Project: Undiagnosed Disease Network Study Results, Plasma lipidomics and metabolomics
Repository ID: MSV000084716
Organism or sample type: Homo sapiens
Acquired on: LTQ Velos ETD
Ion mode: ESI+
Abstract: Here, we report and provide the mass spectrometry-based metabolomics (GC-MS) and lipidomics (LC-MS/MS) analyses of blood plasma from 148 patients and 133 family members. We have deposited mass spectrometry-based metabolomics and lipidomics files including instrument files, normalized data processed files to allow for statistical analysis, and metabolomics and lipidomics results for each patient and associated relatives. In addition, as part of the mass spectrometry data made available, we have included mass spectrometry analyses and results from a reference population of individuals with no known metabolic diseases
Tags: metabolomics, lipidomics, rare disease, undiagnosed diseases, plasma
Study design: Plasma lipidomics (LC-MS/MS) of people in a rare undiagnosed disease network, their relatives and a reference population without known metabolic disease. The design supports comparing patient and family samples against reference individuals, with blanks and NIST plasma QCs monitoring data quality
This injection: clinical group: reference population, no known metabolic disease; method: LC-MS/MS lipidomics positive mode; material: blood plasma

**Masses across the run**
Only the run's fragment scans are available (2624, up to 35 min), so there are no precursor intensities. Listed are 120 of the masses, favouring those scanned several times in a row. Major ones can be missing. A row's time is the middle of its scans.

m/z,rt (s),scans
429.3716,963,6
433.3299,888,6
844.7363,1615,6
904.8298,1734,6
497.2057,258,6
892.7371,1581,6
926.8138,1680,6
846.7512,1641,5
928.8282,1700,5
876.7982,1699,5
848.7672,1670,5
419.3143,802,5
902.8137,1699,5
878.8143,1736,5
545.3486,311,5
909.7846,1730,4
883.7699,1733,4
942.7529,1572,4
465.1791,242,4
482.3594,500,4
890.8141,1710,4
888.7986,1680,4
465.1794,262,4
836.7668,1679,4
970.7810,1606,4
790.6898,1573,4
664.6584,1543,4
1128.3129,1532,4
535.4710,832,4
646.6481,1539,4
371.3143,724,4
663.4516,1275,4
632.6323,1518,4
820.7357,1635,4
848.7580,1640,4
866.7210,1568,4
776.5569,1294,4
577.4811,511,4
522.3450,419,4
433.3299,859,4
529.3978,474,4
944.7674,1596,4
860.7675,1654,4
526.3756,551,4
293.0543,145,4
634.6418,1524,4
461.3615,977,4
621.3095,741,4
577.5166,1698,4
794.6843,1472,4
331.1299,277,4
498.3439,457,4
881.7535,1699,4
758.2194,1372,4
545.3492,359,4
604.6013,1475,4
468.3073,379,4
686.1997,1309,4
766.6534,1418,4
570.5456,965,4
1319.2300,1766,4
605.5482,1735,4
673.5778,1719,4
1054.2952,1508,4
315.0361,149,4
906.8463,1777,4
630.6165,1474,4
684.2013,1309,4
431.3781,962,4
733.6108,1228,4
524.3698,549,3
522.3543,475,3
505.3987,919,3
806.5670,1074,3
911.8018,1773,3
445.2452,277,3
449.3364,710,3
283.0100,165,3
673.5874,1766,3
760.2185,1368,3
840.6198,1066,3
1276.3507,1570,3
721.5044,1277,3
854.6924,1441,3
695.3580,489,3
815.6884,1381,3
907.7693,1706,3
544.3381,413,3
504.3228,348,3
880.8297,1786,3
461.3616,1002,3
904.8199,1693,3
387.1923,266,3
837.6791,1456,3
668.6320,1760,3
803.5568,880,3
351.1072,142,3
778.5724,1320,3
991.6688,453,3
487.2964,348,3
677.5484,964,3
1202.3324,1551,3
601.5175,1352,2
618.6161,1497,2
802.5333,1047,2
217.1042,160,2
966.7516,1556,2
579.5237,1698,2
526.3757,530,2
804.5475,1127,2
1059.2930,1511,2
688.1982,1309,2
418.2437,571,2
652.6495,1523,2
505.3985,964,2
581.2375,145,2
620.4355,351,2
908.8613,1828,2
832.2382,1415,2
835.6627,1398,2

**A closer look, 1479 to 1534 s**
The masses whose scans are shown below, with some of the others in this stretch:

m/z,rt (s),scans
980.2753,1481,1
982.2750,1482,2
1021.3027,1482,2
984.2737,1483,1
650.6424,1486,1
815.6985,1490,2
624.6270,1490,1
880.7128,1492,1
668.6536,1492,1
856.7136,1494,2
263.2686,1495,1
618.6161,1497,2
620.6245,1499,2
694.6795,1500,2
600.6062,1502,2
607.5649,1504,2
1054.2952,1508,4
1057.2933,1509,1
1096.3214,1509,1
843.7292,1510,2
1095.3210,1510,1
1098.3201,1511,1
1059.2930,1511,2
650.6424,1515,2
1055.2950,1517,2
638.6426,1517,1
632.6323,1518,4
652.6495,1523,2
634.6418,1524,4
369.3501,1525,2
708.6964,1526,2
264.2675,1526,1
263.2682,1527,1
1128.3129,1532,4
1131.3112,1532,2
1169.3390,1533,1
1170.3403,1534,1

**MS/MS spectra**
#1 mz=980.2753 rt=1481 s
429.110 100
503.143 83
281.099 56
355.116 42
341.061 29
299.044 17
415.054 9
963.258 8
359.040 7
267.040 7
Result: Ion C45H51NNaO22+, likely [M+Na]+ of C45H51NO22; structure open. This scan alone may not settle the call. Confidence 0.92.
Assigned peaks:
- 281.099 = C12H18NaO6+
- 341.061 = C16H14NaO7+
- 359.040 = C17H11O9+

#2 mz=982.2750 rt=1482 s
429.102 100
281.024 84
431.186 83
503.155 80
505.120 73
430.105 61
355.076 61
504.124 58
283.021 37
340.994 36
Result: Best ion formula, uncertain: C43H52NO25+. This scan alone may not settle the call. Confidence 0.73.
Assigned peaks:
- 429.102 = C18H21O12+
- 431.186 = C27H27O5+
- 503.155 = C25H27O11+
- 504.124 = C34H18NO4+

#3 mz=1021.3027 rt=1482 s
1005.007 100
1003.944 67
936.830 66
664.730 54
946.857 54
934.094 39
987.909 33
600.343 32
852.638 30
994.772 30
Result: Best ion formula, uncertain: C47H54N2NaO22+. This ion alone may not settle the call. Much of the strong signal is not assigned to this ion.

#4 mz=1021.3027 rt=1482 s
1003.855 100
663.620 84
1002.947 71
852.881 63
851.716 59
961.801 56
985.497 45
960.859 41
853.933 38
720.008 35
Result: Best ion formula, uncertain: C47H54N2NaO22+. This ion alone may not settle the call. Much of the strong signal is not assigned to this ion.

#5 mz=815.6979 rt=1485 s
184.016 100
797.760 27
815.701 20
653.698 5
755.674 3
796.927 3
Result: Probably PE-Cer 45:1;O2, C47H95N2O6P, as [M+H]+. Confidence 0.72.
Assigned peaks:
- 184.016 = C7H7NO3P+
- 815.701 = precursor

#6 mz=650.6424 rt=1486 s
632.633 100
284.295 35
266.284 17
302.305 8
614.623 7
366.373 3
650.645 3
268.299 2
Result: A weak lead: Cer 42:1;O2, C42H83NO3, [M+H]+. Confidence 0.67.
Assigned peaks:
- 266.284 = C18H36N+
- 284.295 = C18H38NO+
- 302.305 = C18H40NO2+
- 614.623 = C42H80NO+
- 632.633 = C42H82NO2+
- 650.645 = precursor

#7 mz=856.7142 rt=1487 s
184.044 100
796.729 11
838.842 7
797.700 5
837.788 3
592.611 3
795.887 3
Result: Best ion formula, uncertain: C50H99NO7P+. This scan alone may not settle the call.

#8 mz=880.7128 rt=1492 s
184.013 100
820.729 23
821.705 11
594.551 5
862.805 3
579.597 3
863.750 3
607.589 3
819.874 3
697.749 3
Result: Probably PC O-44:4, C52H98NO7P, as [M+H]+. This scan alone may not settle the call. Confidence 0.75.

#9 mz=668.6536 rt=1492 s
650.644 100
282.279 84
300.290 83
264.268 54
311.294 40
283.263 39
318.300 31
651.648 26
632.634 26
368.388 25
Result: Probably Cer 42:0;O3, C42H85NO4, as [M+H]+. Confidence 0.75.
Assigned peaks:
- 264.268 = C18H34N+
- 282.279 = C18H36NO+
- 283.263 = C18H35O2+
- 300.290 = C18H38NO2+
- 311.294 = C20H39O2+
- 318.300 = C18H40NO3+
- 368.388 = C24H50NO+
- 632.634 = C42H82NO2+
- 650.644 = C42H84NO3+

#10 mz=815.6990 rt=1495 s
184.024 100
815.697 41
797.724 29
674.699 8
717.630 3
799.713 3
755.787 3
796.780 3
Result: Composition C47H96N2O6P+; not identified further. This scan alone may not settle the call.

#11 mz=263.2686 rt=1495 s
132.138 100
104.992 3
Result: Best ion formula, uncertain: C14H35N2O2+. Confidence 0.74.
Assigned peaks:
- 132.138 = C7H18NO+

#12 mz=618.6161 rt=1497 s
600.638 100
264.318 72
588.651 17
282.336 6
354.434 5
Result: Likely inorganic or metal-containing ion. This scan alone may not settle the call. Confidence 0.78.

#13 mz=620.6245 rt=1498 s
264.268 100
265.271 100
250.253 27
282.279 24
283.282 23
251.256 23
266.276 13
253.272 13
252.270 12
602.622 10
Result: Best ion formula, uncertain: C41H80NO2+. The selected precursor is its M+2 isotope peak.

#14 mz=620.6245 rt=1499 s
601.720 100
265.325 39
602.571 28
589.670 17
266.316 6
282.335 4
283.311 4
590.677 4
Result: Likely inorganic or metal-containing ion. Confidence 0.80.

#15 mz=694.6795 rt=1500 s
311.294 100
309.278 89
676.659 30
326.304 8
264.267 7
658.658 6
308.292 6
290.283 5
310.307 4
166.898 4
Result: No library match. Formula candidates: C43H88N3O3+ 0.48.

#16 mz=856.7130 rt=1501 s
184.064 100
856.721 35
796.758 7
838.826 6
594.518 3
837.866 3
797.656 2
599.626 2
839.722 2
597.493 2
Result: Best ion formula, uncertain: C50H99NO7P+. This scan alone may not settle the call. Confidence 0.74.

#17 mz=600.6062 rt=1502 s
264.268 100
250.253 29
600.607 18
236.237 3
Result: Best ion formula, uncertain: C41H78NO+. This ion alone may not settle the call. Confidence 0.65.
Assigned peaks:
- 250.253 = C17H32N+
- 264.268 = C18H34N+
- 600.607 = precursor

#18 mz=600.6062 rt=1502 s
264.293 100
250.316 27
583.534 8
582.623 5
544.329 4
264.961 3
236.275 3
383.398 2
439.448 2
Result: Best ion formula, uncertain: C41H78NO+. This scan alone may not settle the call. Much of the strong signal is not assigned to this ion.

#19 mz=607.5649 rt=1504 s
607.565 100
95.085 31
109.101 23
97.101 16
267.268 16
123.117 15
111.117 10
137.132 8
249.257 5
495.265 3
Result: Composition C39H75O4+; not identified further. Confidence 1.00.
Assigned peaks:
- 95.085 = C7H11+
- 97.101 = C7H13+
- 109.101 = C8H13+
- 111.117 = C8H15+
- 123.117 = C9H15+
- 137.132 = C10H17+
- 249.257 = C18H33+
- 267.268 = C18H35O+
- 607.565 = precursor

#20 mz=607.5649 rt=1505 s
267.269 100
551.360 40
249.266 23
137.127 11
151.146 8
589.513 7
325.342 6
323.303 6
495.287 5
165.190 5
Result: Composition C39H75O4+; not identified further. This scan alone may not settle the call.

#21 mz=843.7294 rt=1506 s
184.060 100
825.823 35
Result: Best ion formula, uncertain: C49H100N2O6P+. This scan alone may not settle the call.

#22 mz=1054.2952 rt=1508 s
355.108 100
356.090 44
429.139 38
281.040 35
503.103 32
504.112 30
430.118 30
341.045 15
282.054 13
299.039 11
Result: Likely siloxane background ion. This scan alone may not settle the call. Confidence 0.93.

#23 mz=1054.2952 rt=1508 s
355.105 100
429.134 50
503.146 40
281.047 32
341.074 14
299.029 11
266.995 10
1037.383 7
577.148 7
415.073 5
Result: Likely siloxane background ion. This scan alone may not settle the call. Confidence 0.93.

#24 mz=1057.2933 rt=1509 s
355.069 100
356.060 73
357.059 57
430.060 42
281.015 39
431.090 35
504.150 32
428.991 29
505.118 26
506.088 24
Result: Likely siloxane background ion. This scan alone may not settle the call. Confidence 0.93.

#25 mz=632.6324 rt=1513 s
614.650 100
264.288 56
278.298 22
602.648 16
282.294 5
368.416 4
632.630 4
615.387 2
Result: Best ion formula, uncertain: C42H82NO2+. This scan alone may not settle the call. Much of the strong signal is not assigned to this ion.

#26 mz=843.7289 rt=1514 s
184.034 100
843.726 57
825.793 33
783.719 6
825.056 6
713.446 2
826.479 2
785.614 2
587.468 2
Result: Best ion formula, uncertain: C49H100N2O6P+. This scan alone may not settle the call. Much of the strong signal is not assigned to this ion.

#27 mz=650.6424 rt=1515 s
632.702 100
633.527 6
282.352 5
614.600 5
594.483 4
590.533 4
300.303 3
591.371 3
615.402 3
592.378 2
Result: Composition C42H84NO3+; not identified further. This scan alone may not settle the call.

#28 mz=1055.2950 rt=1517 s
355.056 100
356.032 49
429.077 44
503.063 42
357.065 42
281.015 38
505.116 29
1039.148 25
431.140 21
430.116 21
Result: Likely siloxane background ion. This scan alone may not settle the call. Confidence 0.93.

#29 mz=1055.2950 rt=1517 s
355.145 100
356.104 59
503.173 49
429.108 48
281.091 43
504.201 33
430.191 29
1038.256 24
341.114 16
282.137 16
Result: Likely siloxane background ion. This scan alone may not settle the call. Confidence 0.93.

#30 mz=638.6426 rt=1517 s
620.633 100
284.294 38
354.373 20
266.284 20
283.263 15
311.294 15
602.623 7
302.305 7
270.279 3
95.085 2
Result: Probably Cer 41:0;O2, C41H83NO3, as [M+H]+. Confidence 0.82.
Assigned peaks:
- 266.284 = C18H36N+
- 283.263 = C18H35O2+
- 284.294 = C18H38NO+
- 302.305 = C18H40NO2+
- 311.294 = C20H39O2+
- 354.373 = C23H48NO+
- 602.623 = C41H80NO+
- 620.633 = C41H82NO2+

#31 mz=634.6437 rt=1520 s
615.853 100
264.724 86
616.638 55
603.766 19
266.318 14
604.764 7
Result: Likely inorganic or metal-containing ion. Confidence 0.65.

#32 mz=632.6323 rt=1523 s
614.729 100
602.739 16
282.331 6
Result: Composition C42H82NO2+; not identified further. This scan alone may not settle the call. Much of the strong signal is not assigned to this ion.

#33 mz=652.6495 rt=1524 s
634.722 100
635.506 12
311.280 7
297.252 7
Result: Best ion formula, uncertain: C42H84NO3+. The selected precursor is its M+2 isotope peak.

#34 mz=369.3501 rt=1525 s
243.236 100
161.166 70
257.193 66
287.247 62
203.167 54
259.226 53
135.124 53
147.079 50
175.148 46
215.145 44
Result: Composition C27H45+; not identified further. This scan alone may not settle the call.

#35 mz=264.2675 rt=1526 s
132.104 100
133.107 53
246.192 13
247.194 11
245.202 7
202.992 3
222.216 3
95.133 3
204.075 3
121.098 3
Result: Best ion formula, uncertain: C18H34N+. May be an in-source fragment.

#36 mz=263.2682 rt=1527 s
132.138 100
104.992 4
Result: Best ion formula, uncertain: C14H35N2O2+. Confidence 0.74.
Assigned peaks:
- 132.138 = C7H18NO+

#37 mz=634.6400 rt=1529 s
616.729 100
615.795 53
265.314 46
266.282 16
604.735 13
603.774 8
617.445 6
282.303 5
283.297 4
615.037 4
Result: Best ion formula, uncertain: C42H82NO2+. The selected precursor is its M+2 isotope peak.

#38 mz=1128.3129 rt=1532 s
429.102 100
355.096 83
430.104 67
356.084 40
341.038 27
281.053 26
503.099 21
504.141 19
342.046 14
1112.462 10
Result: Likely siloxane background ion. This scan alone may not settle the call. Confidence 0.93.

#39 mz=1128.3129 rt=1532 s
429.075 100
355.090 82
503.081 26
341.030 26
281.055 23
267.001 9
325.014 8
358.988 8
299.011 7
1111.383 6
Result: Likely siloxane background ion. This scan alone may not settle the call. Confidence 0.93.

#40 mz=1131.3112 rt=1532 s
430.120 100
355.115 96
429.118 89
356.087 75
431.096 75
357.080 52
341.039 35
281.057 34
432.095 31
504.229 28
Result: Likely siloxane background ion. This scan alone may not settle the call. Confidence 0.93.

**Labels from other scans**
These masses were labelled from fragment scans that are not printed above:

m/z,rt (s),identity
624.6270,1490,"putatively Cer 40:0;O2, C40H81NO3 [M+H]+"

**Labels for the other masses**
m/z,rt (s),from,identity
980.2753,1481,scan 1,probably C45H51NO22 [M+Na]+
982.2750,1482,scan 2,tentatively C43H52NO25+
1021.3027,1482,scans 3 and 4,tentatively C47H54N2NaO22+ (the spectrum may be mixed)
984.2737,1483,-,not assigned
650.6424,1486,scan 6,"tentatively Cer 42:1;O2, C42H83NO3 [M+H]+"
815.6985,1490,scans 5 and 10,"likely PE-Cer 45:1;O2, C47H95N2O6P [M+H]+"
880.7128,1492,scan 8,"likely PC O-44:4, C52H98NO7P [M+H]+"
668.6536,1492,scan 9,"likely Cer 42:0;O3, C42H85NO4 [M+H]+"
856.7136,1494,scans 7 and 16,tentatively C50H99NO7P+
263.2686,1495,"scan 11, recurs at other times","tentatively C14H35N2O2+ (perhaps background, or a peak's tail)"
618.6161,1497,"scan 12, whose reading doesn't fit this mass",not assigned
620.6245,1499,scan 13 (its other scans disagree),perhaps an isotope peak of C41H80NO2+
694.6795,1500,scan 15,not assigned
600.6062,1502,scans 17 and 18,tentatively C41H78NO+
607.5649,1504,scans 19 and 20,C39H75O4+
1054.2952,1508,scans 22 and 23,probably a siloxane background ion
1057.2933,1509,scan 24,probably a siloxane background ion
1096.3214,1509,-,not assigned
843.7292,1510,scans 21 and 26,tentatively C49H100N2O6P+
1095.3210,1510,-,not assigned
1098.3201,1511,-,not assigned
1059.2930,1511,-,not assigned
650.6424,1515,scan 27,probably C42H84NO3+
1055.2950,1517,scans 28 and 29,probably a siloxane background ion
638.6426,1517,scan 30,"likely Cer 41:0;O2, C41H83NO3 [M+H]+"
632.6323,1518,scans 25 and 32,tentatively C42H82NO2+ (the spectrum may be mixed)
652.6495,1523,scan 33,perhaps an isotope peak of C42H84NO3+
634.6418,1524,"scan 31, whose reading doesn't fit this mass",not assigned
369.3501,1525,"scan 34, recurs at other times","probably C27H45+ (perhaps background, or a peak's tail)"
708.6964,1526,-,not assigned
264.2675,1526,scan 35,tentatively C18H34N+
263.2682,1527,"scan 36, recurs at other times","tentatively C14H35N2O2+ (perhaps background, or a peak's tail)"
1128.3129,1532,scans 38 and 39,probably a siloxane background ion
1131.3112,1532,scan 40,probably a siloxane background ion
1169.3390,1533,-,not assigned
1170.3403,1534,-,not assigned